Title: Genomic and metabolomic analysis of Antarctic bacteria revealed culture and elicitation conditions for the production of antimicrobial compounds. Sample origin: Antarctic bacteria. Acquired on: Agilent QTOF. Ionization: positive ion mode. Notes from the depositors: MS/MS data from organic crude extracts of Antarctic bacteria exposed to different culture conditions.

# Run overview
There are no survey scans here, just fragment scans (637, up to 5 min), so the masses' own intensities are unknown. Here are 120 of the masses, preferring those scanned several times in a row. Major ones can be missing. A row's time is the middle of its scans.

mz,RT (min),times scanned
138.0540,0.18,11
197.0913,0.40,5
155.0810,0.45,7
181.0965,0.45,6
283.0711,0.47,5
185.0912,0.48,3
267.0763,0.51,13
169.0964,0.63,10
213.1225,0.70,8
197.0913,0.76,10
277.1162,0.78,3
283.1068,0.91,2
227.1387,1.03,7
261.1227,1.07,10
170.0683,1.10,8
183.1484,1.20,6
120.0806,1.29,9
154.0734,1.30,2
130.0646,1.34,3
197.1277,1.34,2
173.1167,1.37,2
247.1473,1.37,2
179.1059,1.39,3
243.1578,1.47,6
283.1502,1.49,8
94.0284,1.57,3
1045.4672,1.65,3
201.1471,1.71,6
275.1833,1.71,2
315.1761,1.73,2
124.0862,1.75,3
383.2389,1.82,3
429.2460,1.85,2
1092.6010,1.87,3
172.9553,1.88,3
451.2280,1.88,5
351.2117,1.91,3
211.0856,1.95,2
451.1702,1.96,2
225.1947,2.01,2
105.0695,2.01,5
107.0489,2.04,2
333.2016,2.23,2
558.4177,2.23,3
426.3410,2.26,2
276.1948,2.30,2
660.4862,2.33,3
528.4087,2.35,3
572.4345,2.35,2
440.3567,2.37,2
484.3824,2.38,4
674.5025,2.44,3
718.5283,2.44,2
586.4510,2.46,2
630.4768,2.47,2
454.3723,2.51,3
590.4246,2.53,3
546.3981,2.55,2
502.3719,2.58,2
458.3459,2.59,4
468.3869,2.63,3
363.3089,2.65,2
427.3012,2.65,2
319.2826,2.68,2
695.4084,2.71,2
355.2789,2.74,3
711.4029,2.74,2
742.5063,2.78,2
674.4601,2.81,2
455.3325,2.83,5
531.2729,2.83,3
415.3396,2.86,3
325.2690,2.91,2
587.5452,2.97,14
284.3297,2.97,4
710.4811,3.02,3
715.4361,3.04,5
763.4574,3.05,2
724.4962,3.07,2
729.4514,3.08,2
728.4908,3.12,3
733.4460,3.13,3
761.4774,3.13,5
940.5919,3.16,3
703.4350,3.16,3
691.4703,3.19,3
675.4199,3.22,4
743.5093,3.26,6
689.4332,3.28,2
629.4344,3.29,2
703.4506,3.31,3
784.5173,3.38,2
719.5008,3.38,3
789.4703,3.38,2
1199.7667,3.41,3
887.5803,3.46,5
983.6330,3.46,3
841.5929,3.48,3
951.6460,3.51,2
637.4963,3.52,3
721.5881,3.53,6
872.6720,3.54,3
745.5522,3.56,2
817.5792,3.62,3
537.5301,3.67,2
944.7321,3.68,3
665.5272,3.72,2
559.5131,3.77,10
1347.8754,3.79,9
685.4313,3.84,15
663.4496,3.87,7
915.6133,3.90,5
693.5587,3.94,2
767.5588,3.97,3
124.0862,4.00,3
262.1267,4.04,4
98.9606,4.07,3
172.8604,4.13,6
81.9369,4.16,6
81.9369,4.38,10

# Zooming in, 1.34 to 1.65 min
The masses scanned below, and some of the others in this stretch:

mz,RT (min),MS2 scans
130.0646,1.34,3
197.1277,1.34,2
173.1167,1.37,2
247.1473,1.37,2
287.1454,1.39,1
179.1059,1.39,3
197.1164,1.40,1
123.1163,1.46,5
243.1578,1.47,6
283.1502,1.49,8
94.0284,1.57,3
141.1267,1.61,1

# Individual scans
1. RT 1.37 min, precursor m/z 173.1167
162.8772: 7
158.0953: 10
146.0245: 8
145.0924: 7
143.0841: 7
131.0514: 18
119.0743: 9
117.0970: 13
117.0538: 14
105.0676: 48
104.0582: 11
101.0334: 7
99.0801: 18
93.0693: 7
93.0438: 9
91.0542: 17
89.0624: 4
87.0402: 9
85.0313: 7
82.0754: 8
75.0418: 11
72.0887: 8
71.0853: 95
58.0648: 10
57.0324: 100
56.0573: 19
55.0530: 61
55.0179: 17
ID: Likely formula C9H16O3 ([M+H]+, ion C9H17O3+).
Peak assignments: 117.0538 C5H9O3+ (loss of C4H8); 99.0801 C6H11O+ (loss of C3H6O2); 93.0693 C7H9+; 91.0542 C7H7+; 71.0853 C5H11+; 57.0324 C3H5O+; 55.0530 C4H7+; 55.0179 C3H3O+

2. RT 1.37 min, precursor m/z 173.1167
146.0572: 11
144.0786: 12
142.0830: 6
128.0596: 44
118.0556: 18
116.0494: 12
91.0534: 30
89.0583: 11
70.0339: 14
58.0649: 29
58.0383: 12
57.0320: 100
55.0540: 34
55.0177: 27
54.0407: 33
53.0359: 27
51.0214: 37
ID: Tentative composition C9H17O3+.
Peak assignments: 91.0534 C7H7+; 89.0583 C4H9O2+ (loss of C5H8O); 57.0320 C3H5O+; 55.0540 C4H7+; 55.0177 C3H3O+; 51.0214 C4H3+

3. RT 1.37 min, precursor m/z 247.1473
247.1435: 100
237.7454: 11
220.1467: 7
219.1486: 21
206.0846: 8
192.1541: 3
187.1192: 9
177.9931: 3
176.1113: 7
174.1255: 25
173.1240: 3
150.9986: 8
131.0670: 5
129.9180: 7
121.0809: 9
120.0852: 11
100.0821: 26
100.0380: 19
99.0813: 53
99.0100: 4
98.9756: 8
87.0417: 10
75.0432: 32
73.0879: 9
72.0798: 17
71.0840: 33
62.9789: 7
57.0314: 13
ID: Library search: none. Formula candidates: C11H23N2O2S+ 0.13. By mass alone: 99.0813 C6H11O+, 75.0432 C3H7O2+, 72.0798 C4H10N+, 71.0840 C5H11+.

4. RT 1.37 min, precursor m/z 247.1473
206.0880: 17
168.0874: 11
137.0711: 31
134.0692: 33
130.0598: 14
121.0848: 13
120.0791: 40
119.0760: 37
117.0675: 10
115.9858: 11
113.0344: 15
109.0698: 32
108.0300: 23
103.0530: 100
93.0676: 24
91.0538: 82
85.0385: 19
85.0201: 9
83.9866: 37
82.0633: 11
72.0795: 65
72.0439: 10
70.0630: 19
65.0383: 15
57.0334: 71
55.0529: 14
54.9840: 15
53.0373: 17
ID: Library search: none. No confident formula. By mass alone: 85.0385 C3H5N2O+, 72.0795 C4H10N+, 72.0439 C3H6NO+, 57.0334 C3H5O+, 55.0529 C4H7+.

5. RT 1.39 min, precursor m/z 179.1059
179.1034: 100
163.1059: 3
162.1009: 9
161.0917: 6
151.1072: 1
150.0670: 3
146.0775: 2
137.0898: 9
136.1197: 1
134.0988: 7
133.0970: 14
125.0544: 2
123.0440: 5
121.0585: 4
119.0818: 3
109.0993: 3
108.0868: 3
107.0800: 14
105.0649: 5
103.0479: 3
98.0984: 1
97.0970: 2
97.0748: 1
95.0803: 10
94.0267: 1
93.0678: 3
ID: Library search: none. No confident formula. Neutral losses: C4H8 to 123.0440.

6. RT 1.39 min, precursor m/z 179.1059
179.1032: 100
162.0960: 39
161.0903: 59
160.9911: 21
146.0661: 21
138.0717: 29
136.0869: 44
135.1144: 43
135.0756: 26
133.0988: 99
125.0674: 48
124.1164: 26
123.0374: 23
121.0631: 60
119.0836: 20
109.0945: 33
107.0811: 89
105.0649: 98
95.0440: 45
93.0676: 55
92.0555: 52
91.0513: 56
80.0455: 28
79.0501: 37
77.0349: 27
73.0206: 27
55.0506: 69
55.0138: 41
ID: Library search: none. No confident formula.

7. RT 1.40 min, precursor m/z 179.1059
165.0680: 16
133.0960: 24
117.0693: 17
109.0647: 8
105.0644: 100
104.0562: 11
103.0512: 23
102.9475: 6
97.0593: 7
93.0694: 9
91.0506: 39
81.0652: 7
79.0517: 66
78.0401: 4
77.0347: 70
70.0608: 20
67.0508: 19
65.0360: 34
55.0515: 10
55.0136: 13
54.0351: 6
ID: Likely formula C11H14O2 ([M+H]+, ion C11H15O2+). Some main peaks are unassigned, so the spectrum may be mixed.

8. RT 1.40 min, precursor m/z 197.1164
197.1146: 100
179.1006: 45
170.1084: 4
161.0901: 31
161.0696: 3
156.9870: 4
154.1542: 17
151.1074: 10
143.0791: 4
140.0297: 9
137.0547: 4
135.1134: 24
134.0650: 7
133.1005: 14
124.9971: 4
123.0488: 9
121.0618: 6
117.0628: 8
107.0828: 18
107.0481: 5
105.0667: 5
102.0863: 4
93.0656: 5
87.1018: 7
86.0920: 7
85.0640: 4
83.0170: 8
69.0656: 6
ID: Composition C11H17O3+; not identified further. Another ion of the same compound would help confirm this. Some main peaks are unassigned, so the spectrum may be mixed.

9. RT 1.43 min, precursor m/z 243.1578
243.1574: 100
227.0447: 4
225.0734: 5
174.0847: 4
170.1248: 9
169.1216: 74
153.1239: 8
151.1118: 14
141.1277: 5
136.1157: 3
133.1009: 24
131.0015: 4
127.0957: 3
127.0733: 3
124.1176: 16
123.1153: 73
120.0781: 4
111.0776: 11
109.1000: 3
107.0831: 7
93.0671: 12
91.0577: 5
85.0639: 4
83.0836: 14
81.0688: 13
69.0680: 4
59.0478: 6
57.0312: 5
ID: Tentative composition C13H23O4+.
Peak assignments: 243.1574 precursor; 169.1216 C10H17O2+ (loss of C3H6O2); 151.1118 C10H15O+ (loss of C3H8O3); 141.1277 C9H17O+; 133.1009 C10H13+; 123.1153 C9H15+; 109.1000 C8H13+; 85.0639 C5H9O+; 81.0688 C6H9+; 59.0478 C3H7O+

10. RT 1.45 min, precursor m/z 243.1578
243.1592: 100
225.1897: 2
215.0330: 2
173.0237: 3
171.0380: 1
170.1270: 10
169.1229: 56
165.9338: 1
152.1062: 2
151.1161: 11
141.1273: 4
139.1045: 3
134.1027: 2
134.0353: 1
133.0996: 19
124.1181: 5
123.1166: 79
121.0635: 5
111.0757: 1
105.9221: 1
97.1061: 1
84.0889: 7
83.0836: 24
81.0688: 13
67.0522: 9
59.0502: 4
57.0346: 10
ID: Tentative composition C13H23O4+.
Peak assignments: 243.1592 precursor; 169.1229 C10H17O2+ (loss of C3H6O2); 141.1273 C9H17O+; 133.0996 C10H13+; 123.1166 C9H15+; 121.0635 C8H9O+; 83.0836 C6H11+; 81.0688 C6H9+; 59.0502 C3H7O+; 57.0346 C3H5O+

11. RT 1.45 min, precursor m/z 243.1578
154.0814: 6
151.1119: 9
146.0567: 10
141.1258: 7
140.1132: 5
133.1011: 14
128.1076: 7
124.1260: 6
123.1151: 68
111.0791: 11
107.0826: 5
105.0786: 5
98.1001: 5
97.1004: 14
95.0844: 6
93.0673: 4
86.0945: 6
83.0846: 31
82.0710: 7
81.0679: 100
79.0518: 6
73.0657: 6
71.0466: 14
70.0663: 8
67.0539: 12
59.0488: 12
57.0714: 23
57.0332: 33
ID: Tentative composition C13H23O4+.
Peak assignments: 151.1119 C10H15O+ (loss of C3H8O3); 141.1258 C9H17O+; 133.1011 C10H13+; 123.1151 C9H15+; 111.0791 C7H11O+; 97.1004 C7H13+; 95.0844 C7H11+; 83.0846 C6H11+; 73.0657 C4H9O+; 67.0539 C5H7+; 59.0488 C3H7O+; 57.0332 C3H5O+

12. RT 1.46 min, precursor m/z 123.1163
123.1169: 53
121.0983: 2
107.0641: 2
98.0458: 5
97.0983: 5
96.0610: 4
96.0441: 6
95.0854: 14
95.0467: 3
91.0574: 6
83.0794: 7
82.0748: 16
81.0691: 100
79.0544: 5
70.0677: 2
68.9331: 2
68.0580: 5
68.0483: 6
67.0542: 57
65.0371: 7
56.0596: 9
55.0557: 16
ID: Tentative composition C9H15+. A better scan would help confirm this.
Peak assignments: 123.1169 precursor; 95.0854 C7H11+ (loss of C2H4); 81.0691 C6H9+ (loss of C3H6); 79.0544 C6H7+ (loss of C3H8); 67.0542 C5H7+ (loss of C4H8); 65.0371 C5H5+ (loss of C4H10); 55.0557 C4H7+ (loss of C5H8)

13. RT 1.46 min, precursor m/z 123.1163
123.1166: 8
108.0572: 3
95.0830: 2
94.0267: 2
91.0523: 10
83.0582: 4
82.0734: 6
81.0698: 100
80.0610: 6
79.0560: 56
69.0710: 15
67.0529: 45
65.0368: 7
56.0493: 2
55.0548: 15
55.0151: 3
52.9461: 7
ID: Tentative composition C9H15+. A better scan would help confirm this.
Peak assignments: 123.1166 precursor; 81.0698 C6H9+ (loss of C3H6); 69.0710 C5H9+ (loss of C4H6); 67.0529 C5H7+ (loss of C4H8); 65.0368 C5H5+ (loss of C4H10); 55.0548 C4H7+ (loss of C5H8)

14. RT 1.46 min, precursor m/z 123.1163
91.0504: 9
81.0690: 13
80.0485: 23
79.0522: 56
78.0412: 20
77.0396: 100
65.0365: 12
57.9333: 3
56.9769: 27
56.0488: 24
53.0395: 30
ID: Tentative composition C9H15+. Some main peaks are unassigned, so the spectrum may be mixed.

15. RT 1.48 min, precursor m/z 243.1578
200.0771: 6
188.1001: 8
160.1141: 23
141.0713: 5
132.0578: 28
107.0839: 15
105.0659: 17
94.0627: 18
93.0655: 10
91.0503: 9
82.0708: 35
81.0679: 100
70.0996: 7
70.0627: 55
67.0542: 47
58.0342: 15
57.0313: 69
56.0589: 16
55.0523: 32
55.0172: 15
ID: Tentative composition C13H23O4+. A better scan would help confirm this. Some main peaks are unassigned, so the spectrum may be mixed.

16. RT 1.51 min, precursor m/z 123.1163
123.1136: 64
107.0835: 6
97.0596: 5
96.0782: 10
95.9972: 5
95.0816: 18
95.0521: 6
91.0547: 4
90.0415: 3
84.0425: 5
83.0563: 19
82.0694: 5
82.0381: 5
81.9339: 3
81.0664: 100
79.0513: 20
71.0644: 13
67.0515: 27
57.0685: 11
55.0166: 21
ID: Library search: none. No confident formula. By mass alone: 57.0685 C4H9+.

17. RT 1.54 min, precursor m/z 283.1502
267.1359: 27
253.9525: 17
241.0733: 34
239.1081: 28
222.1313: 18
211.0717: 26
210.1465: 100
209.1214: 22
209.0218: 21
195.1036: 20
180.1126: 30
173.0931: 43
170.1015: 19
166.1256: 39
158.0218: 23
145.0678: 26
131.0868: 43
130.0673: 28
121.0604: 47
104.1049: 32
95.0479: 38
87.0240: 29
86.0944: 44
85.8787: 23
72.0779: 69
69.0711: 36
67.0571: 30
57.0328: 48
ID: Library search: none. No confident formula. By mass alone: 69.0711 C5H9+, 57.0328 C3H5O+.

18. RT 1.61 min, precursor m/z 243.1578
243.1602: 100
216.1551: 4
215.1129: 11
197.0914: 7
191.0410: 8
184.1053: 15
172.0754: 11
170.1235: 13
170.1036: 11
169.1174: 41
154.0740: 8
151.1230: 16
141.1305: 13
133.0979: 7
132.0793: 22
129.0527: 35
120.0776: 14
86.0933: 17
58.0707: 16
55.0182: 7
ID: Tentative composition C13H23O4+. A better scan would help confirm this.

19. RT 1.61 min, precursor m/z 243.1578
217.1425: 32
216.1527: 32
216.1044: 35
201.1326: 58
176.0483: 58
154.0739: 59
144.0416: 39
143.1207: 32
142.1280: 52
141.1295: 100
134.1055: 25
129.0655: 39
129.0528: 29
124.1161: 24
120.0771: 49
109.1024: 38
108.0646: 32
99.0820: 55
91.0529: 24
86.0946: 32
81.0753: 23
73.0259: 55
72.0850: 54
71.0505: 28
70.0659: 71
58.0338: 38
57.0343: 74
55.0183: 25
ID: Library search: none. No confident formula. By mass alone: 109.1024 C8H13+, 86.0946 C5H12N+, 70.0659 C4H8N+, 57.0343 C3H5O+, 55.0183 C3H3O+.

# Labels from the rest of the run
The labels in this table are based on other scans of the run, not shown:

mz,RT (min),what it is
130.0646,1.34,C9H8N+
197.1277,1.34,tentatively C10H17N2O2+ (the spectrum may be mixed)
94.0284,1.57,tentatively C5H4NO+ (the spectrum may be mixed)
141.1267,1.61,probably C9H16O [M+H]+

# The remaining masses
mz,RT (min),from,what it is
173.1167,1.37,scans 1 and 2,probably C9H16O3 [M+H]+
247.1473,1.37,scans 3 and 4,unlabelled
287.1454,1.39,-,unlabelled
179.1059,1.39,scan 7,probably C11H14O2 [M+H]+ (the spectrum may be mixed)
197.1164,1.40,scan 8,probably C11H17O3+ (the spectrum may be mixed)
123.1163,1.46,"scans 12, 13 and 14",tentatively C9H15+
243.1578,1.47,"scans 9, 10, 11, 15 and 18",tentatively C13H23O4+
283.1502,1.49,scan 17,unlabelled